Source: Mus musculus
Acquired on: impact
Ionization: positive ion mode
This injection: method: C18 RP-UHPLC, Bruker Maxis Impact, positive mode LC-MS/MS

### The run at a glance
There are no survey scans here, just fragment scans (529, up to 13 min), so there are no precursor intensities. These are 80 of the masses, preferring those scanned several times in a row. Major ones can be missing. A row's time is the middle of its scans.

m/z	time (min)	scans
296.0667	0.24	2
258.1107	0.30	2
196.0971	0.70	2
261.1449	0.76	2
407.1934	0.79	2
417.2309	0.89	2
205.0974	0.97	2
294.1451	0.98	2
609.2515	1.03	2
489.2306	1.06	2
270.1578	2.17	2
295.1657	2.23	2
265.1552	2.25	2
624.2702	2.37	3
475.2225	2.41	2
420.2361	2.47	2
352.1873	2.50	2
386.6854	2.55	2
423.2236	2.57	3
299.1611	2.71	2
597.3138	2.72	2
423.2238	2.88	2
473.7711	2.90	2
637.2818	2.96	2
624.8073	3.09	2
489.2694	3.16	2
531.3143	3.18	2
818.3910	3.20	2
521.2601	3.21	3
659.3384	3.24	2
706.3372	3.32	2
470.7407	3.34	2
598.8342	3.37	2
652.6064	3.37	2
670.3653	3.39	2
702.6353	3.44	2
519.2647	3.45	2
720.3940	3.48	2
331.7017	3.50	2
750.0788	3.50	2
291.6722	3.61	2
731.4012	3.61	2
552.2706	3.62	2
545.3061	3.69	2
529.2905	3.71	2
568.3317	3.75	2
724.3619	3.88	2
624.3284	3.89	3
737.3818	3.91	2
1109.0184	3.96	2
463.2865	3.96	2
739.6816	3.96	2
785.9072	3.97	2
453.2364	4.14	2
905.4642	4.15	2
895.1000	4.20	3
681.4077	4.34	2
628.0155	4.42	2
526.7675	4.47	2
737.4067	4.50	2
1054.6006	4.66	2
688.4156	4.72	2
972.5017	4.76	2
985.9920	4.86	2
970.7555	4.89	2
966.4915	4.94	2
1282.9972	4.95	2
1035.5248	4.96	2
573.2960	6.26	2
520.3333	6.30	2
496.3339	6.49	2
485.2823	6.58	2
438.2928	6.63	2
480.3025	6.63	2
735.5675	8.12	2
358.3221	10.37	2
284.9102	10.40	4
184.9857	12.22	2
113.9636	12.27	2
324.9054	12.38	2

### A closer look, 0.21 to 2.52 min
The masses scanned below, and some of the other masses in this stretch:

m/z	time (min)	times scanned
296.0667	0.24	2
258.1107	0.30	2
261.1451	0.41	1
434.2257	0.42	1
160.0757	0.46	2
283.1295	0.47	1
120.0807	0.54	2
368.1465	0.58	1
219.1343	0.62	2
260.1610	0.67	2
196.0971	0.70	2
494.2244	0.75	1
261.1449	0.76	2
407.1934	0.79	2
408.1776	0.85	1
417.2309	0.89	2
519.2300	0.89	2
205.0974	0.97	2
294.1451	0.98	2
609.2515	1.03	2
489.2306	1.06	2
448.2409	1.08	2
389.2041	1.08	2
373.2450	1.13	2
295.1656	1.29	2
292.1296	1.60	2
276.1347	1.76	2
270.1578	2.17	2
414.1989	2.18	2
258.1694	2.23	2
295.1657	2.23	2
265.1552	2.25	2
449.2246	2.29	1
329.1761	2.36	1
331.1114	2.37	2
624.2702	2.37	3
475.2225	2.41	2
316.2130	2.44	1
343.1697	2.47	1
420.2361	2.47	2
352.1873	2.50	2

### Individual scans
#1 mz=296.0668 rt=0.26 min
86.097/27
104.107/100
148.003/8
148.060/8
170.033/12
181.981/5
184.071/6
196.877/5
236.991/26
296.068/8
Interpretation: C8H20NO6P, seen as [M+K]+; assigned to Glycero-3-phosphocholine, C[N+](C)(C)CCOP(=O)([O-])OCC(O)CO. Confidence 0.93.
Annotated peaks: 296.068 C8H20KNO6P+ (precursor) | 236.991 C5H11KO6P+ (C3H9N lost) | 104.107 C5H14NO+ choline
Candidates for C8H20NO6P [M+K]+, with the chance of each: Glycero-3-phosphocholine, C[N+](C)(C)CCOP(=O)([O-])OCC(O)CO 0.93 | other 0.07

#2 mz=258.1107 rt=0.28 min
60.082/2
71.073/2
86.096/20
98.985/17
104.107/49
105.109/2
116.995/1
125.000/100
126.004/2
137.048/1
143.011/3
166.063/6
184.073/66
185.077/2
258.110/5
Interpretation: Comes out with scan 1, and together they fit one molecule, C8H20NO6P, as [M+K]+ there and [M+H]+ here. [M+H]+, C8H20NO6P, C[N+](C)(C)CCOP(=O)([O-])OCC(O)CO, Glycero-3-phosphocholine [level 2].
Annotated peaks: 258.110 C8H21NO6P+ (precursor) | 184.073 C5H15NO4P+ phosphocholine head group | 166.063 C5H13NO3P+ (C3H8O3 lost) | 125.000 C2H6O4P+ (C6H15NO2 lost) | 104.107 C5H14NO+ choline | 98.985 H4O4P+ (C8H17NO2 lost) | 86.096 C5H12N+ (C3H9O6P lost)

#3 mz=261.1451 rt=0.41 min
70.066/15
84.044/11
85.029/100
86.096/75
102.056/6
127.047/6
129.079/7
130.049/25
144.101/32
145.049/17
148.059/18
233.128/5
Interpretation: The ion is C11H21N2O5+. Confidence 1.00. Likely class: Carboxylic acids and derivatives. Possibly formed in the source.
Annotated peaks: 145.049 C6H9O4+ (C5H12N2O lost) | 144.101 C7H14NO2+ (C4H7NO3 lost) | 130.049 C5H8NO3+ (C6H13NO2 lost) | 86.096 C5H12N+ (C6H9NO5 lost) | 85.029 C4H5O2+ (C7H16N2O3 lost) | 84.044 C4H6NO+ (C7H15NO4 lost) | 70.066 C4H8N+ (C7H13NO5 lost)

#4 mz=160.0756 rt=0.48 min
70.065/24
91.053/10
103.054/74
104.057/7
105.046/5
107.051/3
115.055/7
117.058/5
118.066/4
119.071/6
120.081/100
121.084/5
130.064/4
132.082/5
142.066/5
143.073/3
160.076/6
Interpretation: The ion is C10H10NO+. Confidence 0.95.
Annotated peaks: 160.076 C10H10NO+ (precursor) | 103.054 C8H7+ (C2H3NO lost)

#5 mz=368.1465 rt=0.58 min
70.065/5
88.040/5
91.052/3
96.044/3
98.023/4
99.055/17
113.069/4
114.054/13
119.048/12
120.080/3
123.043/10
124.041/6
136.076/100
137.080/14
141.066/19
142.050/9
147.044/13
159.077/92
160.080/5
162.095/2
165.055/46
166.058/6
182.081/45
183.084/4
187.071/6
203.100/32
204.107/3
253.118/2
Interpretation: Likely Asp-Ala-Tyr, CC(NC(=O)C(N)CC(=O)O)C(=O)NC(Cc1ccc(O)cc1)C(=O)O or a close isomer (C16H21N3O7, [M+H]+). Confidence 0.74. Likely class: Polypeptides.
Annotated peaks: 187.071 C7H11N2O4+ (C9H11NO3 lost) | 182.081 C9H12NO3+ (C7H10N2O4 lost) | 165.055 C9H9O3+ | 159.077 C6H11N2O3+ | 147.044 C9H7O2+ | 142.050 C6H8NO3+ | 141.066 C6H9N2O2+ | 136.076 C8H10NO+ | 123.043 C5H5N3O+• | 119.048 C8H7O+ | 114.054 C5H8NO2+ | 99.055 C4H7N2O+ | 88.040 C3H6NO2+ | 70.065 C4H8N+

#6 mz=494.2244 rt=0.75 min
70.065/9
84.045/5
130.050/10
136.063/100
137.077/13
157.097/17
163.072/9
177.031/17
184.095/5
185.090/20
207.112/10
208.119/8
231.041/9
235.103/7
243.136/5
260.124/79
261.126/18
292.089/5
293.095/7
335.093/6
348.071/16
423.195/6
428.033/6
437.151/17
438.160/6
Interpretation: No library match. No confident formula. Small ions: 130.050 C5H8NO3+, 70.065 C4H8N+.

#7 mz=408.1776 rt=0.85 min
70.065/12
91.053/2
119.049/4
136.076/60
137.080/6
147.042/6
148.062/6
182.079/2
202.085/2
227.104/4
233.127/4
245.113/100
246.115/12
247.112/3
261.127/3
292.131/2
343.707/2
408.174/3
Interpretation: Likely Tyr-Pro-Glu, NC(Cc1ccc(O)cc1)C(=O)N1CCCC1C(=O)NC(CCC(=O)O)C(=O)O or a close isomer (C19H25N3O7, [M+H]+). Confidence 0.75.
Annotated peaks: 408.174 C19H26N3O7+ (precursor) | 245.113 C10H17N2O5+ (C9H9NO2 lost) | 136.076 C8H10NO+ | 119.049 C8H7O+ | 70.065 C4H8N+

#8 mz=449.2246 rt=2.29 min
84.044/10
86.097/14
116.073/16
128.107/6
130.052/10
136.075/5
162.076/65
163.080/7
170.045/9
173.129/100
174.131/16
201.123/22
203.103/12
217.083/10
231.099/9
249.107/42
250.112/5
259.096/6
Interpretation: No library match. No confident formula. Small ions: 128.107 C7H14NO+, 84.044 C4H6NO+.

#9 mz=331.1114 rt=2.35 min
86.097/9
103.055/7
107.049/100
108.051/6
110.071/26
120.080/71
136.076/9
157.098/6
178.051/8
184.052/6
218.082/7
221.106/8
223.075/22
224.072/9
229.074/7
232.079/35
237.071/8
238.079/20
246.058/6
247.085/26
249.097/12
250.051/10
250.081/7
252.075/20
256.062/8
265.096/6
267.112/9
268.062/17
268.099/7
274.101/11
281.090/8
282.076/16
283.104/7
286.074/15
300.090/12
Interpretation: Ion C17H19N2O3S+, likely [M+H]+ of C17H18N2O3S; structure open. This scan alone may not settle the call. Confidence 0.72.
Annotated peaks: 274.101 C16H18O2S+• | 267.112 C16H15N2O2+ (CH4OS lost) | 265.096 C16H13N2O2+ | 247.085 C16H11N2O+ | 246.058 C13H12NO2S+ (C4H7NO lost) | 238.079 C16H14S+• | 232.079 C13H14NOS+ (C4H5NO2 lost) | 229.074 C16H9N2+ | 223.075 C15H11O2+ (C2H8N2OS lost) | 221.106 C15H13N2+ (C2H6O3S lost) | 218.082 C12H12NO3+ (C5H7NS lost) | 136.076 C8H10NO+ (C9H9NO2S lost) | 120.080 C8H10N+ | 107.049 C7H7O+ | 86.097 C5H12N+

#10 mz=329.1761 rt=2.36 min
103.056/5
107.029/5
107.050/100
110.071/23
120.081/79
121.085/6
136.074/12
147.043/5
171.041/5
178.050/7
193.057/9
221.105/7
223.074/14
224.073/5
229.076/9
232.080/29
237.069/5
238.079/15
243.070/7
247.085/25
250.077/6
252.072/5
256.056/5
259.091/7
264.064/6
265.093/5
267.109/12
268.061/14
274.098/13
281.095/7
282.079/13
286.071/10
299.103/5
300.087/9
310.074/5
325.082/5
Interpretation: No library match. No confident formula. Small ions: 120.081 C8H10N+, 107.050 C7H7O+. Often a marker: 120.081 (phenylalanine immonium); isomers are possible.

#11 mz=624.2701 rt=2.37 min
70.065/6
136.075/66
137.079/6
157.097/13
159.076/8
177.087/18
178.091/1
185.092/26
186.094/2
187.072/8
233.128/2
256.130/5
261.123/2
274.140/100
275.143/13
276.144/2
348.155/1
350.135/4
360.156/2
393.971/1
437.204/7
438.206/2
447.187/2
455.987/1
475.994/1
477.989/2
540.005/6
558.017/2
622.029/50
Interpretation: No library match. No confident formula. Small ions: 159.076 C6H11N2O3+, 70.065 C4H8N+.

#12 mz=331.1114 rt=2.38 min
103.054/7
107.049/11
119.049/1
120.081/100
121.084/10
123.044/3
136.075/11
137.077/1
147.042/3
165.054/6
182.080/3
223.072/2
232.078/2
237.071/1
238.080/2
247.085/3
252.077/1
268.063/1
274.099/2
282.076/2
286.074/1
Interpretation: Ion C17H19N2O3S+, likely [M+H]+ of C17H18N2O3S; structure open. Confidence 0.77.
Annotated peaks: 165.054 C9H9O3+ (C8H10N2S lost) | 136.075 C8H10NO+ (C9H9NO2S lost) | 120.081 C8H10N+ | 107.049 C7H7O+ | 103.054 C8H7+

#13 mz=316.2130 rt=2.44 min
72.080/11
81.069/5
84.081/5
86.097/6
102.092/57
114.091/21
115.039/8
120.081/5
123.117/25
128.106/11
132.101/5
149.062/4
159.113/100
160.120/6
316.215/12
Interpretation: Ion C16H30NO5+, likely [M+H]+ of C16H29NO5; structure open. This scan alone may not settle the call. Confidence 0.83.
Annotated peaks: 132.101 C6H14NO2+ (C10H16O3 lost) | 123.117 C9H15+ (C7H15NO5 lost) | 120.081 C8H10N+ | 115.039 C5H7O3+ | 114.091 C6H12NO+ | 102.092 C5H12NO+ | 86.097 C5H12N+ | 84.081 C5H10N+ | 81.069 C6H9+ | 72.080 C4H10N+
Candidates for C16H29NO5 [M+H]+, with the chance of each: COC(=O)CCC(=O)OCCN1C(C)(C)CC(O)CC1(C)C 0.09 | CC1(C)CC(OC(=O)CCCC(=O)O)CC(C)(C)N1CCO (in silico) 0.03 | other 0.88

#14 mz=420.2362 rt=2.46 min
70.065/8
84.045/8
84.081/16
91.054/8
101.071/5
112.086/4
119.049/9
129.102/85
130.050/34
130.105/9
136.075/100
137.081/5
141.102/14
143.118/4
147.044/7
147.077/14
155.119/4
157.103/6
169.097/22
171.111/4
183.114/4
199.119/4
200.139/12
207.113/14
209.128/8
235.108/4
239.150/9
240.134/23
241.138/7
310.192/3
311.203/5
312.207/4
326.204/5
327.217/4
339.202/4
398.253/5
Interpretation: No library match. No confident formula. Small ions: 141.102 C7H13N2O+, 130.050 C5H8NO3+, 91.054 C7H7+, 84.081 C5H10N+, 84.045 C4H6NO+, 70.065 C4H8N+. Often a marker: 84.081 (lysine or pipecolate immonium); isomers are possible.

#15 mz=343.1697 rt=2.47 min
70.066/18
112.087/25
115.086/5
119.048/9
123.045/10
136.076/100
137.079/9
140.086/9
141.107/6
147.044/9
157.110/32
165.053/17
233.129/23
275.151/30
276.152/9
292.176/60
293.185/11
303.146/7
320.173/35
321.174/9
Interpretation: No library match. No confident formula. Small ions: 136.076 C8H10NO+, 123.045 C7H7O2+, 115.086 C5H11N2O+, 70.066 C4H8N+. Often a marker: 136.076 (tyrosine immonium), 70.066 (proline immonium); isomers are possible.

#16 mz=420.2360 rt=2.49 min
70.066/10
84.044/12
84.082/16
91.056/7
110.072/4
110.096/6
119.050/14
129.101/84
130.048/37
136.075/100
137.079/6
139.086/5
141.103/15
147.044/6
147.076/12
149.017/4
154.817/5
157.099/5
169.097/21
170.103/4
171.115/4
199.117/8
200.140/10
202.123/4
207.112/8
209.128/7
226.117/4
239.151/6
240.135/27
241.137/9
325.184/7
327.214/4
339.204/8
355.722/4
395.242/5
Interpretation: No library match. No confident formula. Small ions: 141.103 C7H13N2O+, 110.096 C7H12N+, 84.082 C5H10N+, 84.044 C4H6NO+, 70.066 C4H8N+. Often a marker: 84.082 (lysine or pipecolate immonium); isomers are possible.

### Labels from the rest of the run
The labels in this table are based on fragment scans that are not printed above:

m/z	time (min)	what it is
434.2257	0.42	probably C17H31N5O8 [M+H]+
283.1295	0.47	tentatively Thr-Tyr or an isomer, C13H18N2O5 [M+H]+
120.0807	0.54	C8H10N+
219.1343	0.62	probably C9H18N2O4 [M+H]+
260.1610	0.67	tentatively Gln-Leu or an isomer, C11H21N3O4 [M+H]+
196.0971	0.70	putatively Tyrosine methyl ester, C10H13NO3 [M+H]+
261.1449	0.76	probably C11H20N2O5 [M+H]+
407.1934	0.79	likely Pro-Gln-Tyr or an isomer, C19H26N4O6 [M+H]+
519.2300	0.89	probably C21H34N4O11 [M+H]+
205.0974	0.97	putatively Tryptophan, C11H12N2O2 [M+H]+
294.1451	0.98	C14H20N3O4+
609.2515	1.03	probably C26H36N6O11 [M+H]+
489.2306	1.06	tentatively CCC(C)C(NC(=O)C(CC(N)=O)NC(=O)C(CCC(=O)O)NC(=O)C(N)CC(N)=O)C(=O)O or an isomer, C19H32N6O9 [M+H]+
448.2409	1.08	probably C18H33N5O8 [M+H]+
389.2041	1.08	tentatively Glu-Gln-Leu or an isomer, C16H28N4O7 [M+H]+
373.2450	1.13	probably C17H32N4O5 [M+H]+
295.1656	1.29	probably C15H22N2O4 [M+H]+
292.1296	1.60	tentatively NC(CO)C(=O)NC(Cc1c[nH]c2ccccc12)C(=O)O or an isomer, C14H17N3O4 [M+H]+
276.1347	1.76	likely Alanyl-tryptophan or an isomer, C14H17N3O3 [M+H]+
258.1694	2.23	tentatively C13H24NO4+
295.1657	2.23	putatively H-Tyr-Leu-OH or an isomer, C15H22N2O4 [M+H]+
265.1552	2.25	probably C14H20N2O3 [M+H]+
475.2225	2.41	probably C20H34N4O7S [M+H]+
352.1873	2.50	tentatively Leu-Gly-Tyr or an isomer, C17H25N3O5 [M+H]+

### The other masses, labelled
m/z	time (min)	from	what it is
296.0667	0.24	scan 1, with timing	probably [M+K]+ of the molecule that gives 258.1107 (putatively Glycero-3-phosphocholine)
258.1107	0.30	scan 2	putatively Glycero-3-phosphocholine, C8H20NO6P [M+H]+
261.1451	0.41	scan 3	C11H21N2O5+
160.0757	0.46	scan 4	C10H10NO+
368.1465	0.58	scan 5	likely Asp-Ala-Tyr or an isomer, C16H21N3O7 [M+H]+
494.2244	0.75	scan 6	unknown
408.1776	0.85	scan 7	likely Tyr-Pro-Glu or an isomer, C19H25N3O7 [M+H]+
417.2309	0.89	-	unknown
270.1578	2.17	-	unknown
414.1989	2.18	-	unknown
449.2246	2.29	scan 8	unknown
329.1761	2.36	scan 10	unknown
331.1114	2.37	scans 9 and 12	probably C17H18N2O3S [M+H]+
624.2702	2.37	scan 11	unknown
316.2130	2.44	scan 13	probably C16H29NO5 [M+H]+
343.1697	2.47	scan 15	unknown
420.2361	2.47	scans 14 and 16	unknown

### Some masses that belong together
- At 0.30 min, 2 masses probably come from one molecule, putatively Glycero-3-phosphocholine (C8H20NO6P): 258.1107 [M+H]+ and 296.0667 [M+K]+.